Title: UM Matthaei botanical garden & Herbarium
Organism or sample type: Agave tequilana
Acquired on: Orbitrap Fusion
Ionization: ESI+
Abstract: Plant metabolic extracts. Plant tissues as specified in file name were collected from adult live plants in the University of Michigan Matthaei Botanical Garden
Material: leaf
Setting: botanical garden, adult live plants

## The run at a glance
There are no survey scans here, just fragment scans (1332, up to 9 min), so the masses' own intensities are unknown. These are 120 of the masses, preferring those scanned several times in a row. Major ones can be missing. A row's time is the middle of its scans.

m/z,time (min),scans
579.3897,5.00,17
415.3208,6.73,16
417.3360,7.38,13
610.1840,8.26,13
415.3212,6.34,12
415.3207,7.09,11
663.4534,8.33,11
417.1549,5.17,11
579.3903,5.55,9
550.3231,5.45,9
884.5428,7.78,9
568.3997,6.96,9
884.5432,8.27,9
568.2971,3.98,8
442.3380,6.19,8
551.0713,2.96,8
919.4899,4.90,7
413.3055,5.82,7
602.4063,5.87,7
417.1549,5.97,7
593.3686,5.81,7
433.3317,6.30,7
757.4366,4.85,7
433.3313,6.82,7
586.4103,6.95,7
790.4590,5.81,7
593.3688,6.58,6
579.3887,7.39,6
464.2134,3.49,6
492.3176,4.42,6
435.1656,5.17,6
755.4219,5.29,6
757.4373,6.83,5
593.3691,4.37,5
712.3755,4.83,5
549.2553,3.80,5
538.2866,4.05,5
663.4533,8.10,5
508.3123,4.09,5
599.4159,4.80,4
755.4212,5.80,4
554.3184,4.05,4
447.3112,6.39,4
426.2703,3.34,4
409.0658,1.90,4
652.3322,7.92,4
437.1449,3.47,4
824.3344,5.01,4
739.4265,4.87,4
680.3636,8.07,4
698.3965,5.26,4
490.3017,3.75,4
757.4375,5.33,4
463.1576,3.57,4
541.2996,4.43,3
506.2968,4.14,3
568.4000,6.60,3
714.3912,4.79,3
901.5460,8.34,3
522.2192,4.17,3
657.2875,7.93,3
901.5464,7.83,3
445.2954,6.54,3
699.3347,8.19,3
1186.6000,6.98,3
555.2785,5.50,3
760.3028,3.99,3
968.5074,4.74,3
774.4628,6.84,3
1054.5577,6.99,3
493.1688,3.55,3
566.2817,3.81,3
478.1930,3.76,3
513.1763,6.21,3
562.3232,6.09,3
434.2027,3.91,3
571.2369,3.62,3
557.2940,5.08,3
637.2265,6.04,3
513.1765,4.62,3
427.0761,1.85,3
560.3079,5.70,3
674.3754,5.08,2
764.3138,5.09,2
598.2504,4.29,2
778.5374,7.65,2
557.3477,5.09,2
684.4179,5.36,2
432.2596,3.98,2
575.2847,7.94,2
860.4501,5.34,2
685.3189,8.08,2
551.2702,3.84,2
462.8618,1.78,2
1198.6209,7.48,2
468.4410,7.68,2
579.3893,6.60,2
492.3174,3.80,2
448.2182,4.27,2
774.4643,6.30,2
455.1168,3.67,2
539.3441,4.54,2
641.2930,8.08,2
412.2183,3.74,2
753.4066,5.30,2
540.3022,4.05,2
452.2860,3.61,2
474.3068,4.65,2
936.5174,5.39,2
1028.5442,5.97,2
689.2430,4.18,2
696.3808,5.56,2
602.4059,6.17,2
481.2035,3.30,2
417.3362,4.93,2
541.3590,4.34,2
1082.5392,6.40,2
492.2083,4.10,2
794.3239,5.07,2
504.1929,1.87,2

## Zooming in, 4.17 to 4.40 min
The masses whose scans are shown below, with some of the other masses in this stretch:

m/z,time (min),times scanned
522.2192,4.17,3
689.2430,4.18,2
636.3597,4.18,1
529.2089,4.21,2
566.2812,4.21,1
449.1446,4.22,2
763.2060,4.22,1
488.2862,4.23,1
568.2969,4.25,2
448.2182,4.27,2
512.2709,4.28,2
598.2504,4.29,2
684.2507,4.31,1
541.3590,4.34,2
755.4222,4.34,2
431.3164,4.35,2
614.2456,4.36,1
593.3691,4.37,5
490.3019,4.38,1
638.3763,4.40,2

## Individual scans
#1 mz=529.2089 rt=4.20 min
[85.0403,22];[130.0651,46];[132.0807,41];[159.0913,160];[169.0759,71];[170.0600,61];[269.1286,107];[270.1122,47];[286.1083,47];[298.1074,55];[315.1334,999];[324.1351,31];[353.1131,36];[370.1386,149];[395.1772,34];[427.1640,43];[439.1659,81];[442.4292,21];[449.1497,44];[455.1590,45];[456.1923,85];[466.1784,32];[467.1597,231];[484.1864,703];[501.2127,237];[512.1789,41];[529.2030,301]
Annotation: C29H29N4O6+; most likely C29H28N4O6 as [M+H]+. No structure assigned. Likely class: Carboxylic acids and derivatives.
Peak assignments: 130.0651 C9H8N+; 132.0807 C9H10N+; 159.0913 C10H11N2+; 169.0759 C11H9N2+; 170.0600 C11H8NO+; 269.1286 C16H17N2O2+; 270.1122 C16H16NO3+; 286.1083 C16H16NO4+; 298.1074 C17H16NO4+; 315.1334 C17H19N2O4+; 427.1640 C26H23N2O4+ (loss of C3H6N2O2); 439.1659 C27H23N2O4+ (loss of C2H6N2O2); 449.1497 C28H21N2O4+; 455.1590 C27H23N2O5+ (loss of C2H6N2O); 456.1923 C27H26N3O4+ (loss of C2H3NO2); 467.1597 C28H23N2O5+ (loss of CH6N2O); 484.1864 C28H26N3O5+ (loss of CH3NO); 501.2127 C28H29N4O5+ (loss of CO); 529.2030 precursor

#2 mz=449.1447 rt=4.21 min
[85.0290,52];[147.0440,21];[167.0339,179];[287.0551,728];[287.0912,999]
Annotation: Composition C22H25O10+; not identified further. Likely class: Flavonoids.
Peak assignments: 85.0290 C4H5O2+; 167.0339 C8H7O4+; 287.0551 C15H11O6+ (loss of C7H14O4); 287.0912 C16H15O5+ (loss of C6H10O5)

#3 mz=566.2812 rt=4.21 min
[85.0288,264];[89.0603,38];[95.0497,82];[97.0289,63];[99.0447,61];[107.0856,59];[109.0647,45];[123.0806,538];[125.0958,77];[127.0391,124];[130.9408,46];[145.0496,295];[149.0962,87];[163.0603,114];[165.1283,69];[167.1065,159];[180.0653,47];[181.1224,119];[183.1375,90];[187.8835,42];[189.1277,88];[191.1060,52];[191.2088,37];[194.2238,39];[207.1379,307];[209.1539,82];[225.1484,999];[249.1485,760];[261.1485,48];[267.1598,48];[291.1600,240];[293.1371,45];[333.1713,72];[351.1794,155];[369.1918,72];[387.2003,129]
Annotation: C25H44NO13+; most likely C25H40O13 as [M+NH4]+. No structure assigned.
Peak assignments: 85.0288 C4H5O2+; 95.0497 C6H7O+; 97.0289 C5H5O2+; 99.0447 C5H7O2+; 107.0856 C8H11+; 109.0647 C7H9O+; 123.0806 C8H11O+; 125.0958 C8H13O+; 127.0391 C6H7O3+; 145.0496 C6H9O4+; 149.0962 C10H13O+; 163.0603 C6H11O5+; 165.1283 C11H17O+; 167.1065 C10H15O2+; 180.0653 C9H10NO3+; 181.1224 C11H17O2+; 183.1375 C11H19O2+; 189.1277 C13H17O+; 191.1060 C12H15O2+; 207.1379 C13H19O2+; 209.1539 C13H21O2+; 225.1484 C13H21O3+; 249.1485 C15H21O3+; 261.1485 C16H21O3+; 267.1598 C15H23O4+; 291.1600 C17H23O4+; 369.1918 C19H29O7+ (loss of C6H15NO6); 387.2003 C19H31O8+ (loss of C6H13NO5)

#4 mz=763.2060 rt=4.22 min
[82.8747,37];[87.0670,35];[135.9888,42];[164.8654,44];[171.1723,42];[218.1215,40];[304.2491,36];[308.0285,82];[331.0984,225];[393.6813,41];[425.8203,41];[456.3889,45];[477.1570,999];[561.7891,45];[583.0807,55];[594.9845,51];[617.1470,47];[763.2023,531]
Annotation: C33H40NaO19+; most likely C33H40O19 as [M+Na]+. No structure assigned. Likely class: Flavonoids. A better scan would help confirm this.
Peak assignments: 477.1570 C18H30NaO13+; 617.1470 C27H30NaO15+ (loss of C6H10O4); 763.2023 precursor
Possible structures for C33H40O19 [M+Na]+ (probability): CC1OC(OCC2OC(Oc3c(-c4ccc(O)cc4)oc4cc(O)cc(O)c4c3=O)C(O)C(OC3OC(C)C(O)C(O)C3O)C2O)C(O)C(O)C1O 0.28; Clitorin, CC1OC(OCC2OC(Oc3c(-c4ccc(O)cc4)oc4cc(O)cc(O)c4c3=O)C(OC3OC(C)C(O)C(O)C3O)C(O)C2O)C(O)C(O)C1O 0.09; CC1OC(OC2C(CO)OC(Oc3c(-c4ccc(O)cc4)oc4cc(O)cc(O)c4c3=O)C(O)C2OC2OC(C)C(O)C(O)C2O)C(O)C(O)C1O 0.06; CC1OC(Oc2c(-c3ccc(O)cc3)oc3cc(O)cc(O)c3c2=O)C(OC2OC(CC3OC(CO)C(O)C(O)C3O)C(O)C(O)C2O)C(O)C1O 0.03; none of these 0.54

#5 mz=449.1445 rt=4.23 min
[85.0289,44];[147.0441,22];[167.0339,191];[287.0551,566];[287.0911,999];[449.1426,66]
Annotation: C22H25O10+; most likely C22H24O10 as [M+H]+. No structure assigned. Likely class: Flavonoids.
Peak assignments: 85.0289 C4H5O2+; 167.0339 C8H7O4+; 287.0551 C15H11O6+ (loss of C7H14O4); 287.0911 C16H15O5+ (loss of C6H10O5); 449.1426 precursor
Possible structures for C22H24O10 [M+H]+ (probability): Sakuranin, COc1cc2c(c(OC3OC(CO)C(O)C(O)C3O)c1)C(=O)CC(c1ccc(O)cc1)O2 0.49; COc1cc(O)c(C(=O)C=Cc2ccc(O)cc2)c(OC2OC(CO)C(O)C(O)C2O)c1 0.08; none of these 0.43

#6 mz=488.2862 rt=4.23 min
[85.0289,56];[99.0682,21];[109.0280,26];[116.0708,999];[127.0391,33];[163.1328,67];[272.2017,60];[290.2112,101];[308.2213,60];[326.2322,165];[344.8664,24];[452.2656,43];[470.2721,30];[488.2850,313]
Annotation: Ion formula probably C24H42NO9+. Another ion of the same compound would help confirm this.
Peak assignments: 85.0289 C4H5O2+; 116.0708 C5H10NO2+; 163.1328 C8H19O3+; 290.2112 C18H28NO2+ (loss of C6H14O7); 308.2213 C18H30NO3+ (loss of C6H12O6); 326.2322 C18H32NO4+ (loss of C6H10O5); 452.2656 C24H38NO7+ (loss of 2 H2O); 488.2850 precursor

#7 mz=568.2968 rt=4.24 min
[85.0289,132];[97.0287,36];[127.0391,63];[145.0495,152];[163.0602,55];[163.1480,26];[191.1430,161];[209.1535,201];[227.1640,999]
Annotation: C25H46NO13+; most likely C25H42O13 as [M+NH4]+. No structure assigned.
Peak assignments: 85.0289 C4H5O2+; 127.0391 C6H7O3+; 145.0495 C6H9O4+; 163.0602 C6H11O5+; 191.1430 C13H19O+; 209.1535 C13H21O2+; 227.1640 C13H23O3+

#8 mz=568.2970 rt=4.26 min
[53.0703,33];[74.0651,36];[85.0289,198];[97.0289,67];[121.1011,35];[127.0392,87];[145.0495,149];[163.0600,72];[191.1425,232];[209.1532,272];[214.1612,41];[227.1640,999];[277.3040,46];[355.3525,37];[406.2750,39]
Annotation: C25H46NO13+; most likely C25H42O13 as [M+NH4]+. No structure assigned.
Peak assignments: 85.0289 C4H5O2+; 97.0289 C5H5O2+; 127.0392 C6H7O3+; 145.0495 C6H9O4+; 163.0600 C6H11O5+; 191.1425 C13H19O+; 209.1532 C13H21O2+; 227.1640 C13H23O3+

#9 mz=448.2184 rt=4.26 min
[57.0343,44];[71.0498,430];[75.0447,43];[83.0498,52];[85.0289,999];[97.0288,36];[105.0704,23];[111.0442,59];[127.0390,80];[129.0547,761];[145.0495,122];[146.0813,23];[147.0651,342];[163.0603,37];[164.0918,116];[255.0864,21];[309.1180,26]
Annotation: [M+NH4]+ of C20H30O10; a weak lead is CC1OC(OC2C(O)C(CO)OC(OCCc3ccccc3)C2O)C(O)C(O)C1O or something close to it. Likely class: Organooxygen compounds.
Peak assignments: 57.0343 C3H5O+; 71.0498 C4H7O+; 75.0447 C3H7O2+; 83.0498 C5H7O+; 85.0289 C4H5O2+; 111.0442 C6H7O2+; 127.0390 C6H7O3+; 129.0547 C6H9O3+; 145.0495 C6H9O4+; 147.0651 C6H11O4+; 164.0918 C6H14NO4+

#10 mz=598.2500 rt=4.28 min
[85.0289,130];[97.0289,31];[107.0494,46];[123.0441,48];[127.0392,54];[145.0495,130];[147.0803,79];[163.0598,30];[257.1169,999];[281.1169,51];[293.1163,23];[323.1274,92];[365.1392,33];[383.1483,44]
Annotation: C28H40NO13+; most likely C28H36O13 as [M+NH4]+. No structure assigned.
Peak assignments: 85.0289 C4H5O2+; 107.0494 C7H7O+; 123.0441 C7H7O2+; 127.0392 C6H7O3+; 145.0495 C6H9O4+; 147.0803 C10H11O+; 257.1169 C16H17O3+; 281.1169 C18H17O3+; 323.1274 C20H19O4+

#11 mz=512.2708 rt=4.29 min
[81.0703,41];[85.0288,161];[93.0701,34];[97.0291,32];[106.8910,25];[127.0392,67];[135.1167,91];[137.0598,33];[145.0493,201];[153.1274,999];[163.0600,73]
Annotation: C22H42NO12+; most likely C22H38O12 as [M+NH4]+. No structure assigned.
Peak assignments: 81.0703 C6H9+; 85.0288 C4H5O2+; 127.0392 C6H7O3+; 135.1167 C10H15+; 145.0493 C6H9O4+; 153.1274 C10H17O+; 163.0600 C6H11O5+

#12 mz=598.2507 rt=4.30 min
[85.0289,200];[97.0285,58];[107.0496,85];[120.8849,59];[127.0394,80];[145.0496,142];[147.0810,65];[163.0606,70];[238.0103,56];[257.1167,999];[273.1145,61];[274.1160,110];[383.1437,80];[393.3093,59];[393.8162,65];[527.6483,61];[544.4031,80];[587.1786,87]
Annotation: C28H40NO13+; most likely C28H36O13 as [M+NH4]+. No structure assigned.
Peak assignments: 85.0289 C4H5O2+; 97.0285 C5H5O2+; 107.0496 C7H7O+; 127.0394 C6H7O3+; 145.0496 C6H9O4+; 147.0810 C10H11O+; 163.0606 C6H11O5+; 257.1167 C16H17O3+

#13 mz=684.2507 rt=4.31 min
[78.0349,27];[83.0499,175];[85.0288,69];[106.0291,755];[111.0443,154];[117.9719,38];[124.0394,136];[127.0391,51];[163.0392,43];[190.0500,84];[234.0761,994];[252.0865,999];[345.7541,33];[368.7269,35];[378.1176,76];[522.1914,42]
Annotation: Formula only (level 4): ion C31H42NO16+; adduct uncertain.
Peak assignments: 83.0499 C5H7O+; 85.0288 C4H5O2+; 111.0443 C6H7O2+; 127.0391 C6H7O3+; 163.0392 C9H7O3+; 190.0500 C10H8NO3+; 234.0761 C12H12NO4+; 252.0865 C12H14NO5+; 378.1176 C18H20NO8+

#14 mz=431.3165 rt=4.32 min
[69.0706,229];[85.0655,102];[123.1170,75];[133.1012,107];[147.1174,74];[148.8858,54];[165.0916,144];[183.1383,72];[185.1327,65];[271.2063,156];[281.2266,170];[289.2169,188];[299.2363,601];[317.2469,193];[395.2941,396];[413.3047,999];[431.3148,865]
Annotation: C27H42O4, [M+H]+: Hecogenin or an isomer (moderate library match). C1OC2(CCC1C)OC1CC3C4CCC5CC(O)CCC5(C)C4CC(=O)C3(C)C1C2C. (Prenol lipids).
Peak assignments: 69.0706 C5H9+; 147.1174 C11H15+; 281.2266 C21H29+ (loss of C6H14O4); 299.2363 C21H31O+ (loss of C6H12O3); 317.2469 C21H33O2+ (loss of C6H10O2); 395.2941 C27H39O2+ (loss of 2 H2O); 413.3047 C27H41O3+ (loss of H2O); 431.3148 precursor

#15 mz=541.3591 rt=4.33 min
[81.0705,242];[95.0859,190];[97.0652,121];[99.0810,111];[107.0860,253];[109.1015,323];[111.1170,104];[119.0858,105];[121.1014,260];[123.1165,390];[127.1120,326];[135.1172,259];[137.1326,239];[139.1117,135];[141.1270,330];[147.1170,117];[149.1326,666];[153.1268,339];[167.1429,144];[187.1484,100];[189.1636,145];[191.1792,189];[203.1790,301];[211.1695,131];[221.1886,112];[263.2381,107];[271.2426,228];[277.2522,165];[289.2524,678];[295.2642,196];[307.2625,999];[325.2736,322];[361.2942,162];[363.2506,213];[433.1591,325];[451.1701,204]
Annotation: C26H53O11+; most likely C26H52O11 as [M+H]+. No structure assigned. A better scan would help confirm this.
Peak assignments: 81.0705 C6H9+; 95.0859 C7H11+; 97.0652 C6H9O+; 99.0810 C6H11O+; 107.0860 C8H11+; 109.1015 C8H13+; 111.1170 C8H15+; 119.0858 C9H11+; 121.1014 C9H13+; 123.1165 C9H15+; 127.1120 C8H15O+; 135.1172 C10H15+; 137.1326 C10H17+; 139.1117 C9H15O+; 141.1270 C9H17O+; 147.1170 C11H15+; 149.1326 C11H17+; 153.1268 C10H17O+; 167.1429 C11H19O+; 187.1484 C14H19+; 189.1636 C14H21+; 191.1792 C14H23+; 203.1790 C15H23+; 211.1695 C13H23O2+; 271.2426 C20H31+; 277.2522 C19H33O+; 289.2524 C20H33O+; 295.2642 C19H35O2+; 361.2942 C20H41O5+ (loss of C6H12O6)

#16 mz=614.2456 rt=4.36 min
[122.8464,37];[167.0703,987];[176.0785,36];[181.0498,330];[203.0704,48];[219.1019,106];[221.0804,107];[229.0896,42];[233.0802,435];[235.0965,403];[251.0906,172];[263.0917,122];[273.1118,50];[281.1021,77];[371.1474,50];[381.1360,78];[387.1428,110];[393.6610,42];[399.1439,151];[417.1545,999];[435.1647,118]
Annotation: [M+NH4]+ of C28H36O14; a weak lead is COc1cc(C(=O)C2COC(c3cc(OC)c(OC4OC(CO)C(O)C(O)C4O)c(OC)c3)C2CO)cc(OC)c1O or something close to it. Likely class: Lignan glycosides.
Peak assignments: 167.0703 C9H11O3+; 181.0498 C9H9O4+; 203.0704 C12H11O3+; 219.1019 C13H15O3+; 221.0804 C12H13O4+; 233.0802 C13H13O4+; 235.0965 C13H15O4+; 251.0906 C13H15O5+; 263.0917 C14H15O5+; 273.1118 C16H17O4+; 281.1021 C14H17O6+; 387.1428 C21H23O7+; 417.1545 C22H25O8+ (loss of C6H15NO6); 435.1647 C22H27O9+ (loss of C6H13NO5)

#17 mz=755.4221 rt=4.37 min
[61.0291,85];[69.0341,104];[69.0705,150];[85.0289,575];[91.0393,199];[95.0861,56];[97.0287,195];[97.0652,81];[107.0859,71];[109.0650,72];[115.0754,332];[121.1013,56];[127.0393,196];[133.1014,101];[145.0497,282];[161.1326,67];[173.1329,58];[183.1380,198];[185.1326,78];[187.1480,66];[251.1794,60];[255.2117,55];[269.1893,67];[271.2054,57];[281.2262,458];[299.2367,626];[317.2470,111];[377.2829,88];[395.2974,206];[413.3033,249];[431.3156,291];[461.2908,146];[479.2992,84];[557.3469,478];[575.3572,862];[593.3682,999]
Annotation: C39H63O14+; most likely C39H62O14 as [M+H]+. No structure assigned. Likely class: Steroids and steroid derivatives.
Peak assignments: 61.0291 C2H5O2+; 69.0341 C4H5O+; 69.0705 C5H9+; 85.0289 C4H5O2+; 91.0393 C3H7O3+; 95.0861 C7H11+; 97.0287 C5H5O2+; 97.0652 C6H9O+; 107.0859 C8H11+; 109.0650 C7H9O+; 115.0754 C6H11O2+; 121.1013 C9H13+; 127.0393 C6H7O3+; 133.1014 C10H13+; 145.0497 C6H9O4+; 161.1326 C12H17+; 173.1329 C13H17+; 183.1380 C11H19O2+; 185.1326 C14H17+; 187.1480 C14H19+; 251.1794 C19H23+; 269.1893 C19H25O+; 271.2054 C19H27O+; 281.2262 C21H29+; 299.2367 C21H31O+; 317.2470 C21H33O2+; 377.2829 C27H37O+; 431.3156 C27H43O4+; 461.2908 C27H41O6+; 479.2992 C27H43O7+; 557.3469 C33H49O7+ (loss of C6H14O7); 575.3572 C33H51O8+ (loss of C6H12O6); 593.3682 C33H53O9+ (loss of C6H10O5)

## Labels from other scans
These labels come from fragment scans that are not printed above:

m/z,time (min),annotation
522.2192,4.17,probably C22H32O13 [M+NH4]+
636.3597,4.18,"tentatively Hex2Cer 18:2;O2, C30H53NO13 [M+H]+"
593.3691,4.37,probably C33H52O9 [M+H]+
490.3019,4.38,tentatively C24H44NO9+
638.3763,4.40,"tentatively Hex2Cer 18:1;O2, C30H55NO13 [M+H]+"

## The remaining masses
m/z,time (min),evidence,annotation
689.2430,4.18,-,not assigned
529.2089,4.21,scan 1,probably C29H28N4O6 [M+H]+
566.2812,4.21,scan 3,probably C25H40O13 [M+NH4]+
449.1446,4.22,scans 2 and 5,probably C22H24O10 [M+H]+
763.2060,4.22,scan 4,probably C33H40O19 [M+Na]+
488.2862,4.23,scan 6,tentatively C24H42NO9+
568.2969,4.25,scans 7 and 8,probably C25H42O13 [M+NH4]+
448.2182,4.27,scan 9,"tentatively CC1OC(OC2C(O)C(CO)OC(OCCc3ccccc3)C2O)C(O)C(O)C1O or an isomer, C20H30O10 [M+NH4]+"
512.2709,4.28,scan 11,probably C22H38O12 [M+NH4]+
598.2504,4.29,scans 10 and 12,probably C28H36O13 [M+NH4]+
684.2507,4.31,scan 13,C31H42NO16+
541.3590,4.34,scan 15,probably C26H52O11 [M+H]+
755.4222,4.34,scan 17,probably C39H62O14 [M+H]+
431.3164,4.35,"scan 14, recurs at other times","tentatively Hecogenin or an isomer, C27H42O4 [M+H]+ (perhaps background, or a peak's tail)"
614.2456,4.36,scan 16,"tentatively COc1cc(C(=O)C2COC(c3cc(OC)c(OC4OC(CO)C(O)C(O)C4O)c(OC)c3)C2CO)cc(OC)c1O or an isomer, C28H36O14 [M+NH4]+"